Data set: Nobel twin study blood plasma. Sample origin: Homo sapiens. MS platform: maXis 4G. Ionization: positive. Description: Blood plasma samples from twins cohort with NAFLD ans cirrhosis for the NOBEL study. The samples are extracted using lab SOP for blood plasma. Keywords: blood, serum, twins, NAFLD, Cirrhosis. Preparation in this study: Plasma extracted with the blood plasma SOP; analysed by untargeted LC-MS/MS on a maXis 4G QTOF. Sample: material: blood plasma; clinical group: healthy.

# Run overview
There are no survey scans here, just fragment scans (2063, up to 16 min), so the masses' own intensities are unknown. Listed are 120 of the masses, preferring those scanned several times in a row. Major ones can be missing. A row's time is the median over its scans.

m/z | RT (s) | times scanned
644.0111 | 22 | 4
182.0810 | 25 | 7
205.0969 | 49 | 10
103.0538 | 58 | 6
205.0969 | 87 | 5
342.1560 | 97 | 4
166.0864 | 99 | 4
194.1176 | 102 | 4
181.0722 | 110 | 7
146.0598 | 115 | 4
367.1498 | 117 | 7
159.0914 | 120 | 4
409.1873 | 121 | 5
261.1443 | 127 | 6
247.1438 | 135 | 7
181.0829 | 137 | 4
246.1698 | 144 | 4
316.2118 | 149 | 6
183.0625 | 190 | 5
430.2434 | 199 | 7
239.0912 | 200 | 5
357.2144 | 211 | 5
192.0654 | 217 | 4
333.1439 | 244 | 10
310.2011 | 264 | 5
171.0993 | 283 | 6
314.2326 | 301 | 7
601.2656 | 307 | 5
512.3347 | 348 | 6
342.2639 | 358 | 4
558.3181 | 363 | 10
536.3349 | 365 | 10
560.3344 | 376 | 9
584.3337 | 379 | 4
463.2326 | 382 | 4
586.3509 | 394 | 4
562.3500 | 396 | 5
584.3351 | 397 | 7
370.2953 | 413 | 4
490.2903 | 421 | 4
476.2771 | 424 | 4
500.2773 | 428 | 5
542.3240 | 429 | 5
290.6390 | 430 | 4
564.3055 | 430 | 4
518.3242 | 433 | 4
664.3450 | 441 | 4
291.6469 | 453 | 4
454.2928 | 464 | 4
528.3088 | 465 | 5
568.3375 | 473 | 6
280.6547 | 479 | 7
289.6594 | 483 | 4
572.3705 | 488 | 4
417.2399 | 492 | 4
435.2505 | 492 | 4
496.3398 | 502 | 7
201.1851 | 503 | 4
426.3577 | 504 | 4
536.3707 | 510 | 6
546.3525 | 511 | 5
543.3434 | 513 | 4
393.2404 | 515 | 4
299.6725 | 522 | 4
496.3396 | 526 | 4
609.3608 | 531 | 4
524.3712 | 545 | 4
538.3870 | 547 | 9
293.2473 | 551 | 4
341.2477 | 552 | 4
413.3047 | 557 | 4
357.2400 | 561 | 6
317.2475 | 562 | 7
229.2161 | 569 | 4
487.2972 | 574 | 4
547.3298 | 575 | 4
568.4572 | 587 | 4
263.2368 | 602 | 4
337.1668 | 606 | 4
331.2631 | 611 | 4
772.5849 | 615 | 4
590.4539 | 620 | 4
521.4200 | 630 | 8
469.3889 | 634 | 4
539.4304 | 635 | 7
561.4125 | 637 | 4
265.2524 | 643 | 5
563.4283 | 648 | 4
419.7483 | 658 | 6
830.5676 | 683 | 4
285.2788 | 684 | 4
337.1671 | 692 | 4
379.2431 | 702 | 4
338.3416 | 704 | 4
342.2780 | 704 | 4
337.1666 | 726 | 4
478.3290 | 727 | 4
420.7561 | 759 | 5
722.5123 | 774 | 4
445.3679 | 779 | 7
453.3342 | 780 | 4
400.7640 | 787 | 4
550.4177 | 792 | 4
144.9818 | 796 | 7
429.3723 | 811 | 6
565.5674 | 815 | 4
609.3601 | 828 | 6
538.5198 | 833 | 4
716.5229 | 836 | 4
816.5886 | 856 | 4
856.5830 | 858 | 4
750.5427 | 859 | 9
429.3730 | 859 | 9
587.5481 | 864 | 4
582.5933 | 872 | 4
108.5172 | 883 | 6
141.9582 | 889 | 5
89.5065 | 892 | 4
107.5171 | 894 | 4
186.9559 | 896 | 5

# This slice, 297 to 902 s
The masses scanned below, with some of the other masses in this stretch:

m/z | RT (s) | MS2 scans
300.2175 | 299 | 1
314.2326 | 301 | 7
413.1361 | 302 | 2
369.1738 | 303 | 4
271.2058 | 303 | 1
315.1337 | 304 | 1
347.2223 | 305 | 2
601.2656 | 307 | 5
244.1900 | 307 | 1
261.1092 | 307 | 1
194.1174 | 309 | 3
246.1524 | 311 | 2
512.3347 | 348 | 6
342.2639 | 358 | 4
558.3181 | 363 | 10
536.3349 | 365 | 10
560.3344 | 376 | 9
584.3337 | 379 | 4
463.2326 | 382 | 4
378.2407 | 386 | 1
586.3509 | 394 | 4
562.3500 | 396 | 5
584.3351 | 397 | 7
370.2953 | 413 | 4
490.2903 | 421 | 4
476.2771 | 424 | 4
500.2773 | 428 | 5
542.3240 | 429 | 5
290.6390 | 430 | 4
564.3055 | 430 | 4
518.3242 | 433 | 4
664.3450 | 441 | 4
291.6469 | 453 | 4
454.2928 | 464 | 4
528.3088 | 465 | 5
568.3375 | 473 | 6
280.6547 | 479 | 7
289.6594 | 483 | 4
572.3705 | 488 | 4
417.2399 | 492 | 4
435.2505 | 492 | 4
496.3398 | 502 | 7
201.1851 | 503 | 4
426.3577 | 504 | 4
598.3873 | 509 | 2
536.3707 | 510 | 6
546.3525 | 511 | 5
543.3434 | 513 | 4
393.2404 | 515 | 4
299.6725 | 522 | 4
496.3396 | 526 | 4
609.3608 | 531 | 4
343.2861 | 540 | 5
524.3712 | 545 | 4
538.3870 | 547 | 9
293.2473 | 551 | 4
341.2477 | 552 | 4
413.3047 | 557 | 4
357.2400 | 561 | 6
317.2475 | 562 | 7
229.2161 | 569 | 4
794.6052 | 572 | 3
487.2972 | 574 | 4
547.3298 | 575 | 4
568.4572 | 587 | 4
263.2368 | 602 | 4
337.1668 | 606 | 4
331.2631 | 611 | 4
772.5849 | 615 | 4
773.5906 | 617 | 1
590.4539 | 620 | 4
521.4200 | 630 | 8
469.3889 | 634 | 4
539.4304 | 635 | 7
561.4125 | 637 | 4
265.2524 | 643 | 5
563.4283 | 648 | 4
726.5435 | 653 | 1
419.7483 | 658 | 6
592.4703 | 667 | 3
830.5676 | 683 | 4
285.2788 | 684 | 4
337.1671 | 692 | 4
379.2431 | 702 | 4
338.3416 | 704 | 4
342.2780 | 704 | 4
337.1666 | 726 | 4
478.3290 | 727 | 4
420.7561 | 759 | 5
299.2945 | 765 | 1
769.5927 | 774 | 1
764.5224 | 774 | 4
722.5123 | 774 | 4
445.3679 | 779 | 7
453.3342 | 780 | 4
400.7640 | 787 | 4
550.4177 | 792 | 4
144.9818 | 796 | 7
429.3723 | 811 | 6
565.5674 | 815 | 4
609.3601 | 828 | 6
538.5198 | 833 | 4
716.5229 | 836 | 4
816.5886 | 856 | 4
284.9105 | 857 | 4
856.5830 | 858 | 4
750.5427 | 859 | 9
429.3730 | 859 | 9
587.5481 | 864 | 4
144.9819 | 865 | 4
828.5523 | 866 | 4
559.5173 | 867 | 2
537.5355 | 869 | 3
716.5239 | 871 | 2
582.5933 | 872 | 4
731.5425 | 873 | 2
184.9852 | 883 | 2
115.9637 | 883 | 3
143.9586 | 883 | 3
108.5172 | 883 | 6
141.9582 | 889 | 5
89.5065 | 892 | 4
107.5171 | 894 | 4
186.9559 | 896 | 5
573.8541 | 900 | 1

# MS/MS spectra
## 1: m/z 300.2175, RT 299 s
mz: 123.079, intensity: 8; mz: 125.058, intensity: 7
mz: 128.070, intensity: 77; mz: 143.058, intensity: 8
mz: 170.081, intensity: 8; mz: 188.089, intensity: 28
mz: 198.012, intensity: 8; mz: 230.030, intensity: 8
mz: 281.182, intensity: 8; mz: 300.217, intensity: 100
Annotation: C16H30NO4+; most likely C16H29NO4 as [M+H]+. No structure assigned. A better scan would help confirm this.
Peak formulas, by exact mass:
- 123.079: C8H11O+
- 128.070: C6H10NO2+
- 170.081: C8H12NO3+
- 300.217: C16H30NO4+ precursor

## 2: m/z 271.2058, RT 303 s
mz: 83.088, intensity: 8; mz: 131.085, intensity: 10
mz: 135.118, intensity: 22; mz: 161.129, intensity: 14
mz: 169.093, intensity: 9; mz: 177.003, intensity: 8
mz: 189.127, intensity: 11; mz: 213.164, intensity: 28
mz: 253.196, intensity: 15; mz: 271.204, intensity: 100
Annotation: Ion formula probably C19H27O+.

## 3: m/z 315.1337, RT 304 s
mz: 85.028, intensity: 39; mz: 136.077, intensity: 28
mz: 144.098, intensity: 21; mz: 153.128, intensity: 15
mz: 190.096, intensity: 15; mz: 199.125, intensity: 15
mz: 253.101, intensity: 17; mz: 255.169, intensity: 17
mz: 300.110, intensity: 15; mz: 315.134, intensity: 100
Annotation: C17H19N2O4+; most likely C17H18N2O4 as [M+H]+. No structure assigned.

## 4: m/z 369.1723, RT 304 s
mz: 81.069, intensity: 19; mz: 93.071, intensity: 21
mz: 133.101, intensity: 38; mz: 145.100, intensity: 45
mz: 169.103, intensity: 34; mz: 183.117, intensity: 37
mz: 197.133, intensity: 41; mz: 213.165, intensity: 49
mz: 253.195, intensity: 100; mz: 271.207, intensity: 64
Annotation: Composition C19H29O5S+; not identified further.

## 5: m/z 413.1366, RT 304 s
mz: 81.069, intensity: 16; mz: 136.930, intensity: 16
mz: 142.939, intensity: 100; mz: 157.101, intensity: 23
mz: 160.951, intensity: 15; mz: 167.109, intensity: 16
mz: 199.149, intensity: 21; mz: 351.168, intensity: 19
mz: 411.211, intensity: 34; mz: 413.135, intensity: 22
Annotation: Small ions: 157.101 C12H13+.

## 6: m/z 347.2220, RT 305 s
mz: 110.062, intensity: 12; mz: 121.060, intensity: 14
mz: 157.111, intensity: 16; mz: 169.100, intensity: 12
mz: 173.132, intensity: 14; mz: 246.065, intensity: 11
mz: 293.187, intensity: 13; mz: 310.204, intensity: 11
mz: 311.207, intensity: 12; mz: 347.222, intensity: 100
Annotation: Ion formula probably C21H31O4+. A better scan would help confirm this.

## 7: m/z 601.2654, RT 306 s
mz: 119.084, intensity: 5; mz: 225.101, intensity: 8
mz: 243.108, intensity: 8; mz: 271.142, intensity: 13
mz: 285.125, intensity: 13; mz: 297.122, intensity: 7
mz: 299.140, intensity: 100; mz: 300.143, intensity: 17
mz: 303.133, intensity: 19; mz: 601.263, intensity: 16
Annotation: C33H37N4O7+; most likely C33H36N4O7 as [M+H]+. No structure assigned.

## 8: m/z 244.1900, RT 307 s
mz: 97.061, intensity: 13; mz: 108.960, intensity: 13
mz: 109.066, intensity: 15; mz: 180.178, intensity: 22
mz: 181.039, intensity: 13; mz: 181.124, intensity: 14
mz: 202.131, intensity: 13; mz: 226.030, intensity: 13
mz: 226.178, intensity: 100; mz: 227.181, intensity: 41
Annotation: Ion formula probably C13H26NO3+. Some main peaks are unassigned, so the spectrum may be mixed.

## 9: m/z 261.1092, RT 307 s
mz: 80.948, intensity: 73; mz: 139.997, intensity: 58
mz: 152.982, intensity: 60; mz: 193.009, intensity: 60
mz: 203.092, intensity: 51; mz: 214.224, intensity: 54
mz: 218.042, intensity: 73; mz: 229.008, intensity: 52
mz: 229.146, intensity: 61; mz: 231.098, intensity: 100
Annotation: Ion formula probably C13H18NaO4+. A better scan would help confirm this. Some main peaks are unassigned, so the spectrum may be mixed.

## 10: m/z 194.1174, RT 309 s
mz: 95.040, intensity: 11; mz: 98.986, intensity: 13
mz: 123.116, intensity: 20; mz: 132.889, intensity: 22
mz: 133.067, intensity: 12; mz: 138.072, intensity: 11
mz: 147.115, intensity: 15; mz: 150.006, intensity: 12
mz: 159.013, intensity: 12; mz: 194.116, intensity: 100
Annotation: Ion formula probably C11H16NO2+.

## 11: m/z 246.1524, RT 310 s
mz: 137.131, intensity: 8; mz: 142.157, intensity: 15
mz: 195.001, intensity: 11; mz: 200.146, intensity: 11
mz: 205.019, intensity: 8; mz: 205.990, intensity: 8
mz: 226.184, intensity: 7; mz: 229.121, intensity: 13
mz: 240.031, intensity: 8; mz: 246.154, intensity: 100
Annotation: Precursor loses CH2O2 to 200.146.

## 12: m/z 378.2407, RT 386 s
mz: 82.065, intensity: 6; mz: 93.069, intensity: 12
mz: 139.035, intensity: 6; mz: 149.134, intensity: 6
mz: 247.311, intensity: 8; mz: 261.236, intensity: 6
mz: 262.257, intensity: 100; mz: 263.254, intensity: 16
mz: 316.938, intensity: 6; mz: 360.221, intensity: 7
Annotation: Ion formula probably C18H37NO5P+. Some main peaks are unassigned, so the spectrum may be mixed.

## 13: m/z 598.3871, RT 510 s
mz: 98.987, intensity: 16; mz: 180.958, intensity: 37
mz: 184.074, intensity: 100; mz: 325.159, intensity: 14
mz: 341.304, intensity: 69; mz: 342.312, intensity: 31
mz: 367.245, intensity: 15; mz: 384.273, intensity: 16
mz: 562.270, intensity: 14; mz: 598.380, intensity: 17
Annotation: Ion formula probably C32H57NO7P+.
Peak formulas, by exact mass:
- 341.304: C21H41O3+
- 598.380: C32H57NO7P+ precursor

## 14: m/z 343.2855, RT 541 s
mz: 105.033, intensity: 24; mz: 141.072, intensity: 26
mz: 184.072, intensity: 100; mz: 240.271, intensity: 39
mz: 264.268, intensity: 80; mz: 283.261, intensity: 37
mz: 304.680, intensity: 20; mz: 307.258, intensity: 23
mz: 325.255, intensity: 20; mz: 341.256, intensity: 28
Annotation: Unknown.

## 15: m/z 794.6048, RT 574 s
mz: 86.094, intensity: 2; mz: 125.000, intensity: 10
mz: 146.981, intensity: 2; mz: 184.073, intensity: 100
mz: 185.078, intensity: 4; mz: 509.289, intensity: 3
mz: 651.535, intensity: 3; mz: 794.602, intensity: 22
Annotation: Tentatively the lipid PC O-38:5 (C46H84NO7P, [M+H]+). A better scan would help confirm this.
Peak formulas, by exact mass:
- 125.000: C2H6O4P+
- 794.602: C46H85NO7P+ precursor

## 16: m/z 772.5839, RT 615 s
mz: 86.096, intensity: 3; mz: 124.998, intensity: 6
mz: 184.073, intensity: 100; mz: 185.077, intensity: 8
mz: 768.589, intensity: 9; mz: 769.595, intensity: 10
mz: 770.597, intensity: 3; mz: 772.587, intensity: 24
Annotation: Composition C43H83NO8P+; not identified further. Likely class: Glycerophospholipids. A better scan would help confirm this.

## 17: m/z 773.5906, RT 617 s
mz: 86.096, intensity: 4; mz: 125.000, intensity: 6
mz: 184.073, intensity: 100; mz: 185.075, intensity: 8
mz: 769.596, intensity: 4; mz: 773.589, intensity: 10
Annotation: Ion formula probably C43H83NO8P+. What was isolated is the M+1 isotope of that ion.

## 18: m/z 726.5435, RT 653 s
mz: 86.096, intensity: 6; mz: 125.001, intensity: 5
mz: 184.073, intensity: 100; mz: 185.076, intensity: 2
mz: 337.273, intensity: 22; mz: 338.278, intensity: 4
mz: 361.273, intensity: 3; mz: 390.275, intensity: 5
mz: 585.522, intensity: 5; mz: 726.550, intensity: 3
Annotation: Ion formula probably C41H77NO7P+.
Peak formulas, by exact mass:
- 86.096: C5H12N+
- 337.273: C21H37O3+
- 390.275: C20H41NO4P+
- 585.522: C39H69O3+
- 726.550: C41H77NO7P+ precursor

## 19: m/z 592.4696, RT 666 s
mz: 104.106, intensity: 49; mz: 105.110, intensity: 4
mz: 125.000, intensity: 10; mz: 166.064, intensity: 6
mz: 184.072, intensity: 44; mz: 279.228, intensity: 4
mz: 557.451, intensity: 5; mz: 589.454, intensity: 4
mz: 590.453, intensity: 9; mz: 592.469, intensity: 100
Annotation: C32H66NO6P, [M+H]+: LPC O-24:1 or an isomer (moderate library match). The chain is known only by its carbons and double bonds.
Peak formulas, by exact mass:
- 104.106: C5H14NO+
- 125.000: C2H6O4P+
- 592.469: C32H67NO6P+ precursor

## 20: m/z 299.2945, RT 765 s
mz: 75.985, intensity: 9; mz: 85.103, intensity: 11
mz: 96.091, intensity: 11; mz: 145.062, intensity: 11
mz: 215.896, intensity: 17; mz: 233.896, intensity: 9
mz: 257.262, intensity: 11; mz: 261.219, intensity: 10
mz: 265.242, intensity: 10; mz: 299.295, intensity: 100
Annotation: Ion formula probably C19H39O2+. A better scan would help confirm this.

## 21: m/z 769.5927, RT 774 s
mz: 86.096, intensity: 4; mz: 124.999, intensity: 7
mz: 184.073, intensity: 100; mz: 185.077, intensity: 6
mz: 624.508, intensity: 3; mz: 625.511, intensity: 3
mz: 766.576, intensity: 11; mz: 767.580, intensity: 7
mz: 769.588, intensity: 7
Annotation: Probably PC O-36:4, C44H82NO7P, as [M+H]+. What was isolated is the M+1 isotope of that ion.

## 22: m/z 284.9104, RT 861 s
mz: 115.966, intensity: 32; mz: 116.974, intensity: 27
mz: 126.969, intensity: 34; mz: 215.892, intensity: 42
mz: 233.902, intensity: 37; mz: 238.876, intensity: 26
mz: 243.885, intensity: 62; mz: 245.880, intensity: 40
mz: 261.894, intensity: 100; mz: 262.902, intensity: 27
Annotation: Reads as inorganic or metal-containing ion.

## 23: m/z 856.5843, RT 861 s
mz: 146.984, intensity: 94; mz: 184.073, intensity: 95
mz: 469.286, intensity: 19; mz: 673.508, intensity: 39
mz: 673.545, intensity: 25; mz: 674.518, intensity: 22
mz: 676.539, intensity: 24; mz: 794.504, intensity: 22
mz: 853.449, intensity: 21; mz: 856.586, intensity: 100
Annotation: Ion formula probably C50H83NO8P+.
Peak formulas, by exact mass:
- 146.984: C4H4O4P+
- 469.286: C29H42O3P+
- 676.539: C41H75NO4P+
- 856.586: C50H83NO8P+ precursor

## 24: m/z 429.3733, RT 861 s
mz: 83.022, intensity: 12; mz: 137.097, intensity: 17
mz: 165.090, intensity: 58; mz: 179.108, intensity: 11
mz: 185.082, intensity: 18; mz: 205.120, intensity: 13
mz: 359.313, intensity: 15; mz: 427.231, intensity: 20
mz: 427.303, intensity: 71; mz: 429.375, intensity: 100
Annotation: Not annotated.

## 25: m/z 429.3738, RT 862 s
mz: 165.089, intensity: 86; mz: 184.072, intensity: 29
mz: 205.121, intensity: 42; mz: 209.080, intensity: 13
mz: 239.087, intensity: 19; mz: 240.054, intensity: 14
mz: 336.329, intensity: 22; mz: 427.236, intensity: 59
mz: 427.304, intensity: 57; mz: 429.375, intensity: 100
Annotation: Not annotated.

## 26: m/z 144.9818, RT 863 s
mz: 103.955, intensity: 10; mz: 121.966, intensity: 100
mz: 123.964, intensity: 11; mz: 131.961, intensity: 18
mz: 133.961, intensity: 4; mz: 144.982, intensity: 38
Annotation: Reads as inorganic or metal-containing ion.

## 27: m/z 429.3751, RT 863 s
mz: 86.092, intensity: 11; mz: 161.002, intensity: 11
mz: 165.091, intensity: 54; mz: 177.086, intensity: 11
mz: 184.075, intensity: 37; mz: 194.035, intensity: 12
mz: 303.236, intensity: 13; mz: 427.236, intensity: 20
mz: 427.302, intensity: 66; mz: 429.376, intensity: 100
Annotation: Small ions: 165.091 C10H13O2+.

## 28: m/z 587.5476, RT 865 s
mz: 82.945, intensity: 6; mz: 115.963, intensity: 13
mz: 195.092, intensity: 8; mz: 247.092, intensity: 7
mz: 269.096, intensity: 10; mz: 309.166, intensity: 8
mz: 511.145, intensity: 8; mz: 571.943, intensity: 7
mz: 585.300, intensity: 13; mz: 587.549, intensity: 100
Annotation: Ion formula probably C36H72N2NaO2+. This ion alone may not settle the call.

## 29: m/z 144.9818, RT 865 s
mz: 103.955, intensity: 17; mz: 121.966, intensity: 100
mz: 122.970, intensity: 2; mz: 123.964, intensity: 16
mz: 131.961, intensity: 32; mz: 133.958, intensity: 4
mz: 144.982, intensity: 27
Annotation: Reads as inorganic or metal-containing ion.

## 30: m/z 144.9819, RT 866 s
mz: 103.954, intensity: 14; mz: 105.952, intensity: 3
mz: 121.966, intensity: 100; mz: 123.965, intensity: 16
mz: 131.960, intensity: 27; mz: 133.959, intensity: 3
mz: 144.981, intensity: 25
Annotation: Reads as inorganic or metal-containing ion.

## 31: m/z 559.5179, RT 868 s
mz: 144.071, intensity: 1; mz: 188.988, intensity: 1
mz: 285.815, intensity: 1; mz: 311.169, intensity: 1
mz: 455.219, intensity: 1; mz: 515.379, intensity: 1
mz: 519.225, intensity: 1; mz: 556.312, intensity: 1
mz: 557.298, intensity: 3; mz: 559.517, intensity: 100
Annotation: Ion formula probably C34H68N2NaO2+. This ion alone may not settle the call.

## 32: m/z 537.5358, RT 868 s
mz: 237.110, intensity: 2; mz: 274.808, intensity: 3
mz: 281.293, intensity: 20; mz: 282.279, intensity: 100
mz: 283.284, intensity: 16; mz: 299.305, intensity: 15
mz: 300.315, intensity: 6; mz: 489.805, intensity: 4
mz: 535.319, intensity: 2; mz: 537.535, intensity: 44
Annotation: C34H69N2O2+; most likely C34H68N2O2 as [M+H]+. No structure assigned. A better scan would help confirm this.
Ranked candidates for C34H68N2O2 [M+H]+:
- N-[2-(hexadecanoylamino)ethyl]hexadecanamide, CCCCCCCCCCCCCCCC(=O)NCCNC(=O)CCCCCCCCCCCCCCC: 25%
- 2-hexyl-N-[2-(2-hexyldecanoylamino)ethyl]decanamide, CCCCCCCCC(CCCCCC)C(=O)NCCNC(=O)C(CCCCCC)CCCCCCCC: 4%
- none of these: 71%
Peak formulas, by exact mass:
- 282.279: C18H36NO+
- 299.305: C18H39N2O+
- 537.535: C34H69N2O2+ precursor

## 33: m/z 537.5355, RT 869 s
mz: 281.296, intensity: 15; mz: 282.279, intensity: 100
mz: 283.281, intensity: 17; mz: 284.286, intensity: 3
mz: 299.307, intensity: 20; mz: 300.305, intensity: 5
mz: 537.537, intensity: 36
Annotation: C34H69N2O2+; most likely C34H68N2O2 as [M+H]+. No structure assigned. A better scan would help confirm this.
Ranked candidates for C34H68N2O2 [M+H]+:
- N-[2-(hexadecanoylamino)ethyl]hexadecanamide, CCCCCCCCCCCCCCCC(=O)NCCNC(=O)CCCCCCCCCCCCCCC: 23%
- 2-hexyl-N-[2-(2-hexyldecanoylamino)ethyl]decanamide, CCCCCCCCC(CCCCCC)C(=O)NCCNC(=O)C(CCCCCC)CCCCCCCC: 4%
- none of these: 73%
Peak formulas, by exact mass:
- 282.279: C18H36NO+
- 537.537: C34H69N2O2+ precursor

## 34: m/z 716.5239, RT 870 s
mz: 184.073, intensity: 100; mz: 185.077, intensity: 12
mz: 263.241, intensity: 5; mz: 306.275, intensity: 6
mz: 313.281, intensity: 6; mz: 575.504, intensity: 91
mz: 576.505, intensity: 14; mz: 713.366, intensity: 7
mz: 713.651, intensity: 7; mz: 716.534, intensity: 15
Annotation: Composition C39H75NO8P+; not identified further. A better scan would help confirm this.

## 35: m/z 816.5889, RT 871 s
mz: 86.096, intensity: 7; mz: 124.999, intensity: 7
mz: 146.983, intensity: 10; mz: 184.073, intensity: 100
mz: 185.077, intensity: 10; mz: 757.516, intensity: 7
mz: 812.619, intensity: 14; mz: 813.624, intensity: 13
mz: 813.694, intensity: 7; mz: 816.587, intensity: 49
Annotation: Tentatively the lipid PC O-40:8 (C48H82NO7P, [M+H]+). A better scan would help confirm this.
Peak formulas, by exact mass:
- 86.096: C5H12N+
- 124.999: C2H6O4P+
- 146.983: C4H4O4P+
- 757.516: C45H74O7P+ (C3H9N lost)
- 816.587: C48H83NO7P+ precursor

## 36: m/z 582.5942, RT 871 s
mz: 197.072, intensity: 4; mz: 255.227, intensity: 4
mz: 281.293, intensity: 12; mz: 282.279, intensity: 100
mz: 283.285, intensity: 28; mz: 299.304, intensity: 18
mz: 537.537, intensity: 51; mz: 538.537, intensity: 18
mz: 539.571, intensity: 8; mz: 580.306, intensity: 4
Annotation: Tentatively N-[2-(hexadecanoylamino)ethyl]octadecanamide, CCCCCCCCCCCCCCCCCC(=O)NCCNC(=O)CCCCCCCCCCCCCCC or a related isomer (C36H72N2O2, [M+NH4]+).

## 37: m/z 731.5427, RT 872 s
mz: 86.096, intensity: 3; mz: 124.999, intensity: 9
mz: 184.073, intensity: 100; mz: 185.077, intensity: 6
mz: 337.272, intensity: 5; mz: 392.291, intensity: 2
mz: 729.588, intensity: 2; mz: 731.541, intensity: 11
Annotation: Probably PC 32:2, C40H76NO8P, as [M+H]+. What was isolated is the M+1 isotope of that ion.

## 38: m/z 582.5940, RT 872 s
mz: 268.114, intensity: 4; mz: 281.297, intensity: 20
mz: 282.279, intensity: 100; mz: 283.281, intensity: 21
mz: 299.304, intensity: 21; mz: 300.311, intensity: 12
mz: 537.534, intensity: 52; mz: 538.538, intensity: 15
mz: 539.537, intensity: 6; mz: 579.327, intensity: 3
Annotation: Tentatively N-[2-(hexadecanoylamino)ethyl]octadecanamide, CCCCCCCCCCCCCCCCCC(=O)NCCNC(=O)CCCCCCCCCCCCCCC or a related isomer (C36H72N2O2, [M+NH4]+).
Peak formulas, by exact mass:
- 282.279: C18H36NO+
- 537.534: C34H69N2O2+ (C2H7N lost)

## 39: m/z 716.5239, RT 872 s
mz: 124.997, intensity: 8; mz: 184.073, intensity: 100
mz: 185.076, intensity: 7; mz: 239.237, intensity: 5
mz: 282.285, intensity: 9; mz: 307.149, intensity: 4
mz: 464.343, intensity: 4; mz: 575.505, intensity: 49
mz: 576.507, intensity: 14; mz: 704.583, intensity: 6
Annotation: Composition C39H75NO8P+; not identified further. A better scan would help confirm this.
Peak formulas, by exact mass:
- 239.237: C16H31O+

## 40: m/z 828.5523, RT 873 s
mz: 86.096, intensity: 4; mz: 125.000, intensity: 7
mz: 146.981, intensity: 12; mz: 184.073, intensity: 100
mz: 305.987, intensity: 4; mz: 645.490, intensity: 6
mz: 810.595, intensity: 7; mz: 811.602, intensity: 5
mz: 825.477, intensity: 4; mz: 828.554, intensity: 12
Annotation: Probably PC 40:9, C48H78NO8P, as [M+H]+.
Peak formulas, by exact mass:
- 86.096: C5H12N+
- 125.000: C2H6O4P+
- 828.554: C48H79NO8P+ precursor

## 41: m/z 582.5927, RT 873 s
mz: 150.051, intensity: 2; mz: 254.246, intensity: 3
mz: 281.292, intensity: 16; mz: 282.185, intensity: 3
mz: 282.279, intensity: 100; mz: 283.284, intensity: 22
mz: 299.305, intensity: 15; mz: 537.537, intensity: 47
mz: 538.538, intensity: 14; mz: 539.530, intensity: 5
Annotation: Tentatively N-[2-(hexadecanoylamino)ethyl]octadecanamide, CCCCCCCCCCCCCCCCCC(=O)NCCNC(=O)CCCCCCCCCCCCCCC or a related isomer (C36H72N2O2, [M+NH4]+).
Peak formulas, by exact mass:
- 282.279: C18H36NO+
- 299.305: C18H39N2O+

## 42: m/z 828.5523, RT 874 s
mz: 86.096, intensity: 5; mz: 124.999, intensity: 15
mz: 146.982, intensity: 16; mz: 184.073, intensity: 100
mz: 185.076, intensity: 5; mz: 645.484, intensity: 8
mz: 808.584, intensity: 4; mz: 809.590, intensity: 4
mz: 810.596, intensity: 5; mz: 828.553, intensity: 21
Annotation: Probably PC 40:9, C48H78NO8P, as [M+H]+.
Peak formulas, by exact mass:
- 86.096: C5H12N+
- 124.999: C2H6O4P+

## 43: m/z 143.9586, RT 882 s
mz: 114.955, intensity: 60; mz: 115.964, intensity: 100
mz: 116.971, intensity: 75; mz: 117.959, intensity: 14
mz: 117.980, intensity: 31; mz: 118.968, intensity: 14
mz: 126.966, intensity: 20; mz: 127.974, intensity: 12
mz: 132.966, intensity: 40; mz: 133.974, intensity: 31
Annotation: Reads as inorganic or metal-containing ion.

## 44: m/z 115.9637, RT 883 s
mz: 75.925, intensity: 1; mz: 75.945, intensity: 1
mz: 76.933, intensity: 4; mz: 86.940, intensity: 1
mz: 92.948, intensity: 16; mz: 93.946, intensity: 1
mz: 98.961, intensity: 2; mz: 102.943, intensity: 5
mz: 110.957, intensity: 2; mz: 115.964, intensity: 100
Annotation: Reads as inorganic or metal-containing ion.

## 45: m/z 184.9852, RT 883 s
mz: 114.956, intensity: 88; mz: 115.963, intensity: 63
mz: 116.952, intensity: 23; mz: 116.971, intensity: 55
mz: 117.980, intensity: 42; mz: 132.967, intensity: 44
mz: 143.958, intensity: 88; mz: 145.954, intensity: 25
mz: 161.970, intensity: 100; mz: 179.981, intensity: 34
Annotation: Reads as inorganic or metal-containing ion.

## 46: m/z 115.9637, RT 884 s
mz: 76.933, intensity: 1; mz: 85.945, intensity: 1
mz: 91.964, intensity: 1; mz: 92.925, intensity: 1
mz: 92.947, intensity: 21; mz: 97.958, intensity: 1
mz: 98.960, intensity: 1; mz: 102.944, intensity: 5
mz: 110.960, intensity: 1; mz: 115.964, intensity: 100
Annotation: Reads as inorganic or metal-containing ion.

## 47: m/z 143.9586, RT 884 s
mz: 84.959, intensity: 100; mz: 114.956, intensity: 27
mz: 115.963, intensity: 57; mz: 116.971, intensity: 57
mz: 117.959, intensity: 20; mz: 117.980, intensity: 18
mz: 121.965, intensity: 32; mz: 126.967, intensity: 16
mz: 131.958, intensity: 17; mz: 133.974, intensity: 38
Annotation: Reads as inorganic or metal-containing ion.

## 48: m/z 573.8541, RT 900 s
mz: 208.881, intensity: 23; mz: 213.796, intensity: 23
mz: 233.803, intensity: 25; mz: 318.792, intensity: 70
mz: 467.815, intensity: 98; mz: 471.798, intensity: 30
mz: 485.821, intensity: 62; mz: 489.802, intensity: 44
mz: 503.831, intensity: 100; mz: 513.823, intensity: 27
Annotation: Reads as inorganic or metal-containing ion.

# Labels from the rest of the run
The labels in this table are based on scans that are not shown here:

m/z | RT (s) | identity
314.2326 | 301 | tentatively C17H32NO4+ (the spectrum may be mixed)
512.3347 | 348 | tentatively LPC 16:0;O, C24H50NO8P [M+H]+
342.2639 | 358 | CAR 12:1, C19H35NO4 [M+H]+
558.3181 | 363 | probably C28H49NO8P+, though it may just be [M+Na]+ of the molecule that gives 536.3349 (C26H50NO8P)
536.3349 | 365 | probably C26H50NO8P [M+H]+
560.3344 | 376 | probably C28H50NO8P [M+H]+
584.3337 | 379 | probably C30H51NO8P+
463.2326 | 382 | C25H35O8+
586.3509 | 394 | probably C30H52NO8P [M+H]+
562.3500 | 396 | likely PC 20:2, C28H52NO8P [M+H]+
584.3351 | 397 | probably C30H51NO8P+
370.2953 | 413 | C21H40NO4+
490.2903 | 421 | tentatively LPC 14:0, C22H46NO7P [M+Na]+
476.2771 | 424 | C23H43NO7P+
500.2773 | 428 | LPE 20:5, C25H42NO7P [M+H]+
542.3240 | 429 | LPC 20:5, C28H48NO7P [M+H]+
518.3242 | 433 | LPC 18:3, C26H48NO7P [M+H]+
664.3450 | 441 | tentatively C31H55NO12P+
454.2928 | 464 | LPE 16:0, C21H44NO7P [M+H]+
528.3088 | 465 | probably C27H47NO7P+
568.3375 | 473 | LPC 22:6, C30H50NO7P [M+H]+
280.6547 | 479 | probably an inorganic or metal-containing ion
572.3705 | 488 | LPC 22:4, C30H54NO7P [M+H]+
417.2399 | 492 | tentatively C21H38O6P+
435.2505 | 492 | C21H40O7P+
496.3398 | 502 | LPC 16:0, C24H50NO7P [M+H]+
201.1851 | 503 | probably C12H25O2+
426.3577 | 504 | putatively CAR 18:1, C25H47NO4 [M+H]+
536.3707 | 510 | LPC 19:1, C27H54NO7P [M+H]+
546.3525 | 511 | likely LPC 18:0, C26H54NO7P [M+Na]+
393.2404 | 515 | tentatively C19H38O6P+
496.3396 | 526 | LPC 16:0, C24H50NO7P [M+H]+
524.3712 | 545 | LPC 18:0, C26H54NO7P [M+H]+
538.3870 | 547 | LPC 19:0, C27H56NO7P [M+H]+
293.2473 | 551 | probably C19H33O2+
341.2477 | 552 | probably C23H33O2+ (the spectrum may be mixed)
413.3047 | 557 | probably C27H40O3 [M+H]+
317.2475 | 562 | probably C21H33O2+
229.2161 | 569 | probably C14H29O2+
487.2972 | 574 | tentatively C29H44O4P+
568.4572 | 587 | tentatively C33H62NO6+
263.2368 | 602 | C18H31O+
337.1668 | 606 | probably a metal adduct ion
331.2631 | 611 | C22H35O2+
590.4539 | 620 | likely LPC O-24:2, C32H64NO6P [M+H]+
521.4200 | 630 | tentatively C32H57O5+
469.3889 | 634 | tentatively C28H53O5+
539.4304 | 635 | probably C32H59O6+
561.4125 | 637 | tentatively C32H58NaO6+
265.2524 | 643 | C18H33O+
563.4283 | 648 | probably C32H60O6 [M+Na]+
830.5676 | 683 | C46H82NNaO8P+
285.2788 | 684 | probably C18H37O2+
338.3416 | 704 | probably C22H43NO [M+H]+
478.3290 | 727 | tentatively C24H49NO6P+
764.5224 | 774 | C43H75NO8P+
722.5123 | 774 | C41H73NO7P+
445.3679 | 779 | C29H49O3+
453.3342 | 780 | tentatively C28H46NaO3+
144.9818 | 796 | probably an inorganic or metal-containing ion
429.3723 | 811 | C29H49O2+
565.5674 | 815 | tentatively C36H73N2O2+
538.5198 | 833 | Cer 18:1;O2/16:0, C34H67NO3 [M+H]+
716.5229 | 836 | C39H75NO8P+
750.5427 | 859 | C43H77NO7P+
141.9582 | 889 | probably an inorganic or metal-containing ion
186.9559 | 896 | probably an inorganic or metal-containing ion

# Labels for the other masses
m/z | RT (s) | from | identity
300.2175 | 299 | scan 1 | probably C16H29NO4 [M+H]+
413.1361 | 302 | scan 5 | not assigned
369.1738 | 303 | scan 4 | probably C19H29O5S+
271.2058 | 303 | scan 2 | tentatively C19H27O+
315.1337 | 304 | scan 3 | probably C17H18N2O4 [M+H]+
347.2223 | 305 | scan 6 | tentatively C21H31O4+
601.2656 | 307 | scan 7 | probably C33H36N4O7 [M+H]+
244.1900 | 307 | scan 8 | tentatively C13H26NO3+ (the spectrum may be mixed)
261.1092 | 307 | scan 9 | tentatively C13H18NaO4+ (the spectrum may be mixed)
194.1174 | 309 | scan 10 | tentatively C11H16NO2+
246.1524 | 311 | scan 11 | not assigned
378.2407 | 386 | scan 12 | tentatively C18H37NO5P+ (the spectrum may be mixed)
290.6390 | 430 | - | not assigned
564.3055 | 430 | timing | probably [M+Na]+ of the molecule that gives 542.3240 (LPC 20:5)
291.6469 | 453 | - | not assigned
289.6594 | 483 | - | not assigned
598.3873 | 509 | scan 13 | tentatively C32H57NO7P+
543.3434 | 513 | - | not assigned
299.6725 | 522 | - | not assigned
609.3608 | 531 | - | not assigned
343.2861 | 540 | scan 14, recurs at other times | not assigned (perhaps background, or a peak's tail)
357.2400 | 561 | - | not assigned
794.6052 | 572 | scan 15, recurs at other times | tentatively PC O-38:5, C46H84NO7P [M+H]+ (perhaps background, or a peak's tail)
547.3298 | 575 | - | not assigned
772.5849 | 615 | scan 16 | probably C43H83NO8P+
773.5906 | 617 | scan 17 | perhaps an isotope peak of C43H83NO8P+
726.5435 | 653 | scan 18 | tentatively C41H77NO7P+
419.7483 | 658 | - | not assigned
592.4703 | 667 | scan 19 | tentatively LPC O-24:1 or an isomer, C32H66NO6P [M+H]+
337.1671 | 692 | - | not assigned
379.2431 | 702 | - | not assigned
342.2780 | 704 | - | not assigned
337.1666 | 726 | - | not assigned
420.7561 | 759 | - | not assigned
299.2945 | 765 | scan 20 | tentatively C19H39O2+
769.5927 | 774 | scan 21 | perhaps an isotope peak of C44H83NO7P+
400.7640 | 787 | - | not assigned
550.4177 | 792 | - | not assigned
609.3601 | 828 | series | probably an ethoxylated polymer, one of a series with steps of C2H4O
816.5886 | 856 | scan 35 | tentatively PC O-40:8, C48H82NO7P [M+H]+
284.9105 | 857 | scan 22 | probably an inorganic or metal-containing ion
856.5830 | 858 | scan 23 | tentatively C50H83NO8P+
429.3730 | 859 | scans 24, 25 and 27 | not assigned
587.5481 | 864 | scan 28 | tentatively C36H72N2NaO2+
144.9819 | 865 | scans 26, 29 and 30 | probably an inorganic or metal-containing ion
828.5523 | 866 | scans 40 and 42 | likely PC 40:9, C48H78NO8P [M+H]+
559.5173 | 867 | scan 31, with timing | probably [M+Na]+ of the molecule that gives 537.5355 (C34H68N2O2)
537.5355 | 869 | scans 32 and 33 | probably C34H68N2O2 [M+H]+
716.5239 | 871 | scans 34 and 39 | probably C39H75NO8P+
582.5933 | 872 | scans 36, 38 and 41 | tentatively N-[2-(hexadecanoylamino)ethyl]octadecanamide or an isomer, C36H72N2O2 [M+NH4]+, usually a lab contaminant
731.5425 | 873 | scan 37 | perhaps an isotope peak of C40H77NO8P+
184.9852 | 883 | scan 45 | probably an inorganic or metal-containing ion
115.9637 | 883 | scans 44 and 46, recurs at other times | probably an inorganic or metal-containing ion (perhaps background, or a peak's tail)
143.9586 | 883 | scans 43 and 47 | probably an inorganic or metal-containing ion
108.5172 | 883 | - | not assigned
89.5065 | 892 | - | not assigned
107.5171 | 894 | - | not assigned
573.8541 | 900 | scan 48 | probably an inorganic or metal-containing ion

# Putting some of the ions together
- At 429 s, 2 masses probably come from one molecule, LPC 20:5 (C28H48NO7P): 542.3240 [M+H]+ and 564.3055 [M+Na]+.
- At 869 s, 2 masses probably come from one molecule, C34H68N2O2: 537.5355 [M+H]+ and 559.5173 [M+Na]+.